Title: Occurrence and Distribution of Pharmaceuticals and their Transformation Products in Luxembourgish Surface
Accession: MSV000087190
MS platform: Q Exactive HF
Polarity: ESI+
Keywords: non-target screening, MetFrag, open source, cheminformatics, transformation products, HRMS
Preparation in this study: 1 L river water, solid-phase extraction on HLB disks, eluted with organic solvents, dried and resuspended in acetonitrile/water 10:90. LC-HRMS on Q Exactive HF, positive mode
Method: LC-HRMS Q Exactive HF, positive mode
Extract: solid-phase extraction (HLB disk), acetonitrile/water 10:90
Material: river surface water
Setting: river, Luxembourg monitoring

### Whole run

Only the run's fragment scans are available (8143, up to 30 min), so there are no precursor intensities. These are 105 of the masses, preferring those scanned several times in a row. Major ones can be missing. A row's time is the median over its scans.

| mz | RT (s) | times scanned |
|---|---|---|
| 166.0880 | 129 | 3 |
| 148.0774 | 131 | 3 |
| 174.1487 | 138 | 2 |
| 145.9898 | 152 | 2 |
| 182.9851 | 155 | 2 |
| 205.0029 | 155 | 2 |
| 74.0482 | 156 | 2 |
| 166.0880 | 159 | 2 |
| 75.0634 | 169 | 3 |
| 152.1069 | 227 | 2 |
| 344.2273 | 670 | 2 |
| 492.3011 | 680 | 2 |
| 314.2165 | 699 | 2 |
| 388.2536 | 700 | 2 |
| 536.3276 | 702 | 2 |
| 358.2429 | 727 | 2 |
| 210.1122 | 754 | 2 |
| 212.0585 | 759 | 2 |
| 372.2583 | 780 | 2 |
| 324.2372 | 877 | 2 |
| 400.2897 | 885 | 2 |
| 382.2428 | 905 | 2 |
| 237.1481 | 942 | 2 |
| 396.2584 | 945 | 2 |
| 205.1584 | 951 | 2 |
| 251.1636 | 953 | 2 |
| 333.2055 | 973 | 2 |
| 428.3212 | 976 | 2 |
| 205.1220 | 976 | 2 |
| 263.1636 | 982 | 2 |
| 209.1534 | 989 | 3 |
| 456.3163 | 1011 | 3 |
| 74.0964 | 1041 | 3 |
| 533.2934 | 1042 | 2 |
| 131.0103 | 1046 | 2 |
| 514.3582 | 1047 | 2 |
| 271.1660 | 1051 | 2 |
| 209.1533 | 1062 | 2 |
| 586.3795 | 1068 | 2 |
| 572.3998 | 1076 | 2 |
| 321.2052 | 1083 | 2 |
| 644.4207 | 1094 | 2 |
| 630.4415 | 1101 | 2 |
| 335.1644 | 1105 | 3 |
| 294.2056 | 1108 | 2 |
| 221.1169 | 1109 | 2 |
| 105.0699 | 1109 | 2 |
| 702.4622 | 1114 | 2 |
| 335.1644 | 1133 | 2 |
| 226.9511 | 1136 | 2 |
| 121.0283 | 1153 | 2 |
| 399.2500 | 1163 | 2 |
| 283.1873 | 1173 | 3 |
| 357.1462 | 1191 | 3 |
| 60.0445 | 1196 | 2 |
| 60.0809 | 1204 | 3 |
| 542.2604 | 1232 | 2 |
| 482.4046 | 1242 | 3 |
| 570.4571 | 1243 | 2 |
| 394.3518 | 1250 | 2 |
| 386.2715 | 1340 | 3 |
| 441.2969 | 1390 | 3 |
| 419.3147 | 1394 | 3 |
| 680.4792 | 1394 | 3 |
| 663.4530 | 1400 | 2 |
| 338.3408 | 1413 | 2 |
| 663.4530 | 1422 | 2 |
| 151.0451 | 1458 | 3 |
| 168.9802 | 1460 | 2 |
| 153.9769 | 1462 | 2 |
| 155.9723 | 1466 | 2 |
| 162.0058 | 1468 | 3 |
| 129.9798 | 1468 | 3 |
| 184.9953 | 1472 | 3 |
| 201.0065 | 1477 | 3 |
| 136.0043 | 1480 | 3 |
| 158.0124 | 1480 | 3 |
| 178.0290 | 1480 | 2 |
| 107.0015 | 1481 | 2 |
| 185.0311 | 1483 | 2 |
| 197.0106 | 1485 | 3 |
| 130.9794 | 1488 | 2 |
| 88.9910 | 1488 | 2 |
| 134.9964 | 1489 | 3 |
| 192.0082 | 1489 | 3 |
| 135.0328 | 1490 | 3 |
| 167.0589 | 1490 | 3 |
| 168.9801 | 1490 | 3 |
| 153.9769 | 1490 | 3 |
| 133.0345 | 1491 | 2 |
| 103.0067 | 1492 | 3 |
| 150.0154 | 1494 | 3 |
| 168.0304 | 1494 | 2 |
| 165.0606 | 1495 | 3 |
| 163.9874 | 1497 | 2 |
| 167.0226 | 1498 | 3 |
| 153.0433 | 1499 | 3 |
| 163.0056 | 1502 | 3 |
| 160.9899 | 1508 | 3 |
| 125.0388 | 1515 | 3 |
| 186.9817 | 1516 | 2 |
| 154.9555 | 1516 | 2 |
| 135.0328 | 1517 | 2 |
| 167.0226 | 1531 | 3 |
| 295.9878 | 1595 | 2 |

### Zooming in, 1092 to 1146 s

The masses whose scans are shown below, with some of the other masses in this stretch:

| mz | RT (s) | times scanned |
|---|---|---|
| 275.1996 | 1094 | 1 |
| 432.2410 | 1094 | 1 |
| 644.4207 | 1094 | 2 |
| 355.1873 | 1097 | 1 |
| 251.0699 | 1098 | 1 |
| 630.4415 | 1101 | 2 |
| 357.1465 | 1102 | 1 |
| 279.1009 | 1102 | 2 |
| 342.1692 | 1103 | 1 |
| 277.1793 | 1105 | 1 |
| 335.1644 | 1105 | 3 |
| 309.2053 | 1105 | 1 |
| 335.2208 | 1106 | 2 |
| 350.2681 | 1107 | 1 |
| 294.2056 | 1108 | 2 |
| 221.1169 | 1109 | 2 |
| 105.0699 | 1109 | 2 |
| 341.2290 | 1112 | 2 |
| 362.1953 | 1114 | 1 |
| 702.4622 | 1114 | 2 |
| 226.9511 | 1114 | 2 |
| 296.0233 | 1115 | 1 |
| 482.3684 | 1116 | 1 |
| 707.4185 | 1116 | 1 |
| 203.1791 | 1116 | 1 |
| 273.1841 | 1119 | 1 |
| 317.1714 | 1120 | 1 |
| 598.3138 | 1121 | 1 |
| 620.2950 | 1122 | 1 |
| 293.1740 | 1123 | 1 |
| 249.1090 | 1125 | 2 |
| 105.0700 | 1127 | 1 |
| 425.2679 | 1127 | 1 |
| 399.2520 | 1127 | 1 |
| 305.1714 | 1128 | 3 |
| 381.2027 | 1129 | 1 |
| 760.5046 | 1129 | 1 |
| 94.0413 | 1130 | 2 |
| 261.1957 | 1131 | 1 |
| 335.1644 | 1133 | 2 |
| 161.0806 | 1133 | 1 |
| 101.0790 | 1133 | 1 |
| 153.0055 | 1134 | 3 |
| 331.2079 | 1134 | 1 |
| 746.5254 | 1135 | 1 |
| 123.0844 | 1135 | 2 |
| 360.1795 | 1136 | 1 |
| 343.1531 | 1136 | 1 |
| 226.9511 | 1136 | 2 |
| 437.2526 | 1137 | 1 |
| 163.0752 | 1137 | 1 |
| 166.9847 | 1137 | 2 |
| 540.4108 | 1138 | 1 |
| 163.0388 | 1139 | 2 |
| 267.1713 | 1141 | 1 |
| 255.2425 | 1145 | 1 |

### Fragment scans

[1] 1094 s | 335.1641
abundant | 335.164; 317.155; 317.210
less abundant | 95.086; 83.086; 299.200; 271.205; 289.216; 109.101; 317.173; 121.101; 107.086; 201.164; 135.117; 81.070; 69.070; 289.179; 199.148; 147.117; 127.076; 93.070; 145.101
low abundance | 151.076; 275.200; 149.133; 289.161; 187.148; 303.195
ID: Ion formula probably C22H23O3+. Estimated probability 0.83.
Fragment ions: 335.164: C22H23O3+ precursor; 317.155: C22H21O2+ (loss of H2O); 199.148: C15H19+; 187.148: C14H19+; 151.076: C9H11O2+; 149.133: C11H17+; 147.117: C11H15+; 145.101: C11H13+; 135.117: C10H15+; 127.076: C7H11O2+; 121.101: C9H13+; 109.101: C8H13+; 107.086: C8H11+; 95.086: C7H11+; 93.070: C7H9+; 83.086: C6H11+; 81.070: C6H9+; 69.070: C5H9+

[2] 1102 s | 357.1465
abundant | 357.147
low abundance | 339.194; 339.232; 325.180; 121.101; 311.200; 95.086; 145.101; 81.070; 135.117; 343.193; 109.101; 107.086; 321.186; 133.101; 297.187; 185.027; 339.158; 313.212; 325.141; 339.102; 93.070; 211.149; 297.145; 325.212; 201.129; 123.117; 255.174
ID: By mass alone: 145.101 C11H13+, 135.117 C10H15+, 133.101 C10H13+, 123.117 C9H15+, 121.101 C9H13+, 109.101 C8H13+, 107.086 C8H11+, 95.086 C7H11+, 93.070 C7H9+, 81.070 C6H9+. No formula scored well. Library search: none.

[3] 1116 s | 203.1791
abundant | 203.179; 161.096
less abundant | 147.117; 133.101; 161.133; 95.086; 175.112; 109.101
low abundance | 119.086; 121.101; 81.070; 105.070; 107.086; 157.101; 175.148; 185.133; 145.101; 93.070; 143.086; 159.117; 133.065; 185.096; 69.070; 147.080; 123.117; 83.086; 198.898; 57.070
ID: Ion formula C15H23+; adduct and structure open. Estimated probability 1.00.
Fragment ions: 203.179: C15H23+ precursor; 175.148: C13H19+ (loss of C2H4); 161.133: C12H17+ (loss of C3H6); 159.117: C12H15+ (loss of C3H8); 147.117: C11H15+ (loss of C4H8); 145.101: C11H13+ (loss of C4H10); 133.101: C10H13+ (loss of C5H10); 123.117: C9H15+ (loss of C6H8); 121.101: C9H13+ (loss of C6H10); 119.086: C9H11+ (loss of C6H12); 109.101: C8H13+ (loss of C7H10); 107.086: C8H11+ (loss of C7H12); 105.070: C8H9+ (loss of C7H14); 95.086: C7H11+; 93.070: C7H9+; 83.086: C6H11+; 81.070: C6H9+; 69.070: C5H9+; 57.070: C4H9+

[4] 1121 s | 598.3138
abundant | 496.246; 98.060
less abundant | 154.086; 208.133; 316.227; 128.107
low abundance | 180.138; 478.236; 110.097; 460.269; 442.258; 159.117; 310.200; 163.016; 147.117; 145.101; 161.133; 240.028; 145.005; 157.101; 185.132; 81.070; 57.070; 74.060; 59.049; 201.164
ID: Candidate ion formulas, none certain: C30H49NO9P+ 0.58. If right, neutral C30H48NO9P, [M+H]+. Assuming C30H49NO9P+: fragments: 496.246 C25H39NO7P+, 478.236 C25H37NO6P+, 316.227 C20H30NO2+, 310.200 C17H28NO4+, 208.133 C12H18NO2+, 180.138 C11H18NO+, 163.016 C5H8O4P+, 161.133 C12H17+, 159.117 C12H15+, 154.086 C8H12NO2+, 147.117 C11H15+, 145.101 C11H13+, 128.107 C7H14NO+, 110.097 C7H12N+, 98.060 C5H8NO+. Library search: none.

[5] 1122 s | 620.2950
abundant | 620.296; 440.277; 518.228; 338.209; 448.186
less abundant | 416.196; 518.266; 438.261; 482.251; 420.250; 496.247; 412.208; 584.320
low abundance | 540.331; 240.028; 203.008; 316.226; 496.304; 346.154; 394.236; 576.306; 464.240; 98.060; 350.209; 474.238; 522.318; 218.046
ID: Mass differences fit HCl to 584.320, HPO3 to 540.331. No formula scored well. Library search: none.

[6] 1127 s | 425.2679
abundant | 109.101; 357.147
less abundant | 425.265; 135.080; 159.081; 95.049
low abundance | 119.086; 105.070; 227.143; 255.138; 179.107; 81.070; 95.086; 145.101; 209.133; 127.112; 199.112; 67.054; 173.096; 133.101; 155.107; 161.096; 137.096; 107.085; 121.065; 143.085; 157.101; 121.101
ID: Tentatively Apo-10a(2)-fucoxanthinal, CC(C=CC=O)=CC=CC=C(C)C=CC=C(C)C(=O)CC12OC1(C)CC(O)CC2(C)C or a related isomer (C27H36O4, [M+H]+). Estimated probability 0.50. Likely class: Prenol lipids.
Fragment ions: 425.265: C27H37O4+ precursor; 255.138: C17H19O2+; 227.143: C16H19O+; 209.133: C16H17+; 199.112: C14H15O+; 179.107: C11H15O2+; 173.096: C12H13O+; 161.096: C11H13O+; 159.081: C11H11O+; 155.107: C9H15O2+; 145.101: C11H13+; 137.096: C9H13O+; 135.080: C9H11O+; 133.101: C10H13+; 127.112: C8H15O+; 119.086: C9H11+; 109.101: C8H13+; 107.085: C8H11+; 105.070: C8H9+; 95.086: C7H11+; 95.049: C6H7O+; 81.070: C6H9+; 67.054: C5H7+
Chance of each structure for C27H36O4 [M+H]+: Apo-10a(2)-fucoxanthinal, CC(C=CC=O)=CC=CC=C(C)C=CC=C(C)C(=O)CC12OC1(C)CC(O)CC2(C)C, p=0.40; CC(C=CC=O)=CC=CC=C(C)C=CC=C(C)C(=O)CC(=O)C1(C)CC(O)CC1(C)C (in silico), p=0.05; something else, p=0.55

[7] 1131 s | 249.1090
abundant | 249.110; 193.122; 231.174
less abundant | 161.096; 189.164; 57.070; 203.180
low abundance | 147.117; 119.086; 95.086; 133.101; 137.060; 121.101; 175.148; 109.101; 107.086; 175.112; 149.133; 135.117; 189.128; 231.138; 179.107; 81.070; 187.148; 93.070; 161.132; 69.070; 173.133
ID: By mass alone: 147.117 C11H15+, 133.101 C10H13+, 121.101 C9H13+, 119.086 C9H11+, 109.101 C8H13+, 107.086 C8H11+, 95.086 C7H11+, 57.070 C4H9+. No formula scored well. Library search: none.

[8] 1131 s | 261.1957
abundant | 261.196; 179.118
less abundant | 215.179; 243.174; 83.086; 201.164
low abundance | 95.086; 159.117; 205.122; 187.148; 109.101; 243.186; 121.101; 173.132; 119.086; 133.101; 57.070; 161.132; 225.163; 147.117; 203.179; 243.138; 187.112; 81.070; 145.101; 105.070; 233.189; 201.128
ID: Ion formula probably C16H25N2O+. Estimated probability 0.66.
Fragment ions: 261.196: C16H25N2O+ precursor; 243.186: C16H23N2+ (loss of H2O); 203.179: C15H23+ (loss of CH2N2O); 201.164: C15H21+ (loss of CH4N2O); 187.148: C14H19+ (loss of C2H6N2O); 187.112: C13H15O+ (loss of C3H10N2); 179.118: C10H15N2O+ (loss of C6H10); 173.132: C13H17+ (loss of C3H8N2O); 161.132: C12H17+; 159.117: C12H15+; 147.117: C11H15+; 145.101: C11H13+; 133.101: C10H13+; 121.101: C9H13+; 119.086: C9H11+; 109.101: C8H13+; 105.070: C8H9+; 95.086: C7H11+; 83.086: C6H11+; 81.070: C6H9+; 57.070: C4H9+

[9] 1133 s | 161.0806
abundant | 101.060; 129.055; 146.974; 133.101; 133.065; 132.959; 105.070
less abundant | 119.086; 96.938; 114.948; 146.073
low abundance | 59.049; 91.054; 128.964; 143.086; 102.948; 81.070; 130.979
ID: Ion C7H13O4+, likely [M+H]+ of C7H12O4; structure open.

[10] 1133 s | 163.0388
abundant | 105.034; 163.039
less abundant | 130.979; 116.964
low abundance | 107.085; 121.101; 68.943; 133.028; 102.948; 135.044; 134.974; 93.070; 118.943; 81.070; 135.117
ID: Ion formula probably C9H7O3+. Estimated probability 0.78.
Fragment ions: 163.039: C9H7O3+ precursor; 133.028: C8H5O2+ (loss of CH2O); 105.034: C7H5O+ (loss of C2H2O2)

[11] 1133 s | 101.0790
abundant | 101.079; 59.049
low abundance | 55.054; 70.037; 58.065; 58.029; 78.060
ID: No formula scored well. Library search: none.

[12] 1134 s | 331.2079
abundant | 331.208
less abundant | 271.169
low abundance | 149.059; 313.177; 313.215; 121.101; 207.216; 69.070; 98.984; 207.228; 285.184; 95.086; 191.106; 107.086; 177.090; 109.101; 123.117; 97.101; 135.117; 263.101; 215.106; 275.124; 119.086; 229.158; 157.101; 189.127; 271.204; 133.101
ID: By mass alone: 157.101 C12H13+, 135.117 C10H15+, 133.101 C10H13+, 123.117 C9H15+, 121.101 C9H13+, 119.086 C9H11+, 109.101 C8H13+, 107.086 C8H11+, 97.101 C7H13+, 95.086 C7H11+, 69.070 C5H9+. No formula scored well. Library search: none.

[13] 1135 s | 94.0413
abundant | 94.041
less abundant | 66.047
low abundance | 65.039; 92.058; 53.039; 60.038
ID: Mass differences fit CO to 66.047. By mass alone: 65.039 C5H5+, 53.039 C4H5+. No formula scored well. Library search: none.

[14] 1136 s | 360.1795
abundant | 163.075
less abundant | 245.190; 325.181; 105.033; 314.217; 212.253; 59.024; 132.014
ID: Ion formula probably C20H26NO5+. This scan alone may not settle the call. Estimated probability 0.81.
Fragment ions: 245.190: C17H25O+; 163.075: C10H11O2+; 105.033: C7H5O+

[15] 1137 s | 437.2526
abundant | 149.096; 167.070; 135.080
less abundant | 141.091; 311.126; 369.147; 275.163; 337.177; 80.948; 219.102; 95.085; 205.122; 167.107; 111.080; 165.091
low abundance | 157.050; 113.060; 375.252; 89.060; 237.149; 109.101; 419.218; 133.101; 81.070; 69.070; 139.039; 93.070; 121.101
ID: By mass alone: 139.039 C7H7O3+, 133.101 C10H13+, 121.101 C9H13+, 109.101 C8H13+, 95.085 C7H11+, 93.070 C7H9+, 89.060 C4H9O2+, 81.070 C6H9+, 69.070 C5H9+. Candidate ion formulas, none certain: C24H37O7+ 0.44. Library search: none.

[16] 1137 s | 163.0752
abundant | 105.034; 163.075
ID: Ion C10H11O2+, likely [M+H]+ of C10H10O2; structure open. Estimated probability 0.86.
Fragment ions: 163.075: C10H11O2+ precursor; 105.034: C7H5O+ (loss of C3H6O)
Chance of each structure for C10H10O2 [M+H]+: Allyl benzoate, C=CCOC(=O)c1ccccc1, p=0.34; 1-hexa-1,3,5-triynoxybutan-2-ol, C#CC#CC#COCC(O)CC, p=0.16; Benzoylacetone, CC(=O)CC(=O)c1ccccc1, p=0.15; something else, p=0.35

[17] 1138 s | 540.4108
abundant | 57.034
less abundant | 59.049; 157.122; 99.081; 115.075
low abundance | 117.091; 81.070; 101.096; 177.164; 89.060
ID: Ion C27H58NO9+, likely [M+NH4]+ of C27H54O9; structure open. Estimated probability 0.88. Likely class: Organooxygen compounds.
Fragment ions: 157.122: C9H17O2+; 117.091: C6H13O2+; 115.075: C6H11O2+; 101.096: C6H13O+; 99.081: C6H11O+; 81.070: C6H9+; 59.049: C3H7O+; 57.034: C3H5O+
Chance of each structure for C27H54O9 [M+NH4]+: C=CCOCC(C)OCC(C)OCC(C)OCC(C)OCC(C)OCC(C)OCC(C)OCC(C)O (in silico), p=0.19; C=CCOC(C)COC(C)COC(C)COC(C)COC(C)COC(C)COC(C)COC(C)CO (in silico), p=0.03; something else, p=0.78

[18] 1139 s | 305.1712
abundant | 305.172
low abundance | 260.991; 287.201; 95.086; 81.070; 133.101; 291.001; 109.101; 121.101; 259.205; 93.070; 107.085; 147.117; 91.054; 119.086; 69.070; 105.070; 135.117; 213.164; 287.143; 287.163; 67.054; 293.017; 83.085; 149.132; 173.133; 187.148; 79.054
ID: Ion formula probably C16H26NaO4+. This ion alone may not settle the call. Estimated probability 0.81.
Fragment ions: 305.172: C16H26NaO4+ precursor; 287.163: C16H24NaO3+ (loss of H2O); 213.164: C16H21+; 187.148: C14H19+; 173.133: C13H17+; 149.132: C11H17+; 147.117: C11H15+; 135.117: C10H15+; 133.101: C10H13+; 121.101: C9H13+; 119.086: C9H11+; 109.101: C8H13+; 107.085: C8H11+; 105.070: C8H9+; 95.086: C7H11+; 93.070: C7H9+; 91.054: C7H7+; 83.085: C6H11+; 81.070: C6H9+; 79.054: C6H7+; 69.070: C5H9+; 67.054: C5H7+

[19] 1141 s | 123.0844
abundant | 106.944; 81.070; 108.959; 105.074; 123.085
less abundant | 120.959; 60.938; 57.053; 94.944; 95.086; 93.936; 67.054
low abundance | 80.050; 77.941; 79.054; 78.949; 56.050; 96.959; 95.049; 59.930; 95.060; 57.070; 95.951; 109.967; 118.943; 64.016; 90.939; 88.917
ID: Reads as inorganic or metal-containing ion. This scan alone may not settle the call. Estimated probability 0.78.

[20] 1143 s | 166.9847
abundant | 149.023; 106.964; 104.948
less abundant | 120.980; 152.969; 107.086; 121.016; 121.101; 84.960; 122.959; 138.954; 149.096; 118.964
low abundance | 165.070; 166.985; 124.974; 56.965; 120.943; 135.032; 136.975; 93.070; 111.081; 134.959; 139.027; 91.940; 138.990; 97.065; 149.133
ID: Reads as inorganic or metal-containing ion. Estimated probability 0.80.

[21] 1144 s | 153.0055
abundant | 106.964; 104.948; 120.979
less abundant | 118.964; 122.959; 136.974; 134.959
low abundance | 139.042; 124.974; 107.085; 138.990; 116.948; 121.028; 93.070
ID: Reads as inorganic or metal-containing ion. Estimated probability 0.80.

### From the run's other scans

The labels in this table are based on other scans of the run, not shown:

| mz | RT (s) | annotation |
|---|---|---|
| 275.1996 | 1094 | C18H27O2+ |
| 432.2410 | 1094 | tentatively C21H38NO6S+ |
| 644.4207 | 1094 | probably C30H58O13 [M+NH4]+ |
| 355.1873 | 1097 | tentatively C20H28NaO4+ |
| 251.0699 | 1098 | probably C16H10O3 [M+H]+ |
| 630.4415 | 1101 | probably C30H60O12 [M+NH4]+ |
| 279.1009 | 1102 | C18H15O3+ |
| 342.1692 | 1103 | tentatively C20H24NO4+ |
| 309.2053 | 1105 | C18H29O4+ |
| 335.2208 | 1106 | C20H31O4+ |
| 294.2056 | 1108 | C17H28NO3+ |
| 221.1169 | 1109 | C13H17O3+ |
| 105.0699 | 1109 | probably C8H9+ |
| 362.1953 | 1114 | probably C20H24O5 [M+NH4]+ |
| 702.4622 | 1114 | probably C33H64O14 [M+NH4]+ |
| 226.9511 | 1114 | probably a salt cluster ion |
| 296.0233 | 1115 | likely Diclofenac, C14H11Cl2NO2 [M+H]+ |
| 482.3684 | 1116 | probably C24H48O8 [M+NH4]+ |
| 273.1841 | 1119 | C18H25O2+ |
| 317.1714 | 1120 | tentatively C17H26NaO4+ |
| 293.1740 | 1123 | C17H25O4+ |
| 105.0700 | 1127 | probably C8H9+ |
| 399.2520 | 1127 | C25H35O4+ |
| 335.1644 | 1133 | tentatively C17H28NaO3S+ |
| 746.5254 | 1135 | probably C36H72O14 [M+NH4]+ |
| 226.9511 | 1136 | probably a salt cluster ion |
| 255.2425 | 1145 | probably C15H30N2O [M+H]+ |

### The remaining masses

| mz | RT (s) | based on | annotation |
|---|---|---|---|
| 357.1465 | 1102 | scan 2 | unassigned |
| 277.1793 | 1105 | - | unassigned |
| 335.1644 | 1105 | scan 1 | tentatively C22H23O3+ |
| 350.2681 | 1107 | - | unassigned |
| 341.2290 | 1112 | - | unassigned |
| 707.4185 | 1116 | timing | probably [M+Na]+ of the molecule that gives 702.4622 (C33H64O14) |
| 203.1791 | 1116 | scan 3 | C15H23+ |
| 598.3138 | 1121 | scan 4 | unassigned |
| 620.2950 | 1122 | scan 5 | unassigned |
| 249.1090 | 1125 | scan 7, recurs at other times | unassigned (perhaps background, or a peak's tail) |
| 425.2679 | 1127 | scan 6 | tentatively Apo-10a(2)-fucoxanthinal or an isomer, C27H36O4 [M+H]+ |
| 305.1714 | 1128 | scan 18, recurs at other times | tentatively C16H26NaO4+ (perhaps background, or a peak's tail) |
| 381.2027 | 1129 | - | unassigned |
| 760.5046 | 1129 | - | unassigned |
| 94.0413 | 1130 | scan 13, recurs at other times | unassigned (perhaps background, or a peak's tail) |
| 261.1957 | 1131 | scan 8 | tentatively C16H25N2O+ |
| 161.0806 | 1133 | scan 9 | probably C7H12O4 [M+H]+ |
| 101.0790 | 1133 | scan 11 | unassigned |
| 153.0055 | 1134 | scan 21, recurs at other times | probably an inorganic or metal-containing ion (perhaps background, or a peak's tail) |
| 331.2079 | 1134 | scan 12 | unassigned |
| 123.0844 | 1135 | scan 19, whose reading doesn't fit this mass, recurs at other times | unassigned (perhaps background, or a peak's tail) |
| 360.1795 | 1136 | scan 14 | tentatively C20H26NO5+ |
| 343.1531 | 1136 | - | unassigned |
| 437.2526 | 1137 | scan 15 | unassigned |
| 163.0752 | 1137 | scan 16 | probably C10H10O2 [M+H]+ |
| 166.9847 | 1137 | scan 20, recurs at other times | probably an inorganic or metal-containing ion (perhaps background, or a peak's tail) |
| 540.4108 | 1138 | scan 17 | probably C27H54O9 [M+NH4]+ |
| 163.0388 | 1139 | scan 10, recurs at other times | tentatively C9H7O3+ (perhaps background, or a peak's tail) |
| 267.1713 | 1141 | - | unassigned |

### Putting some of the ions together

- At 1114 s, 2 masses probably come from one molecule, C33H64O14: 702.4622 [M+NH4]+ and 707.4185 [M+Na]+.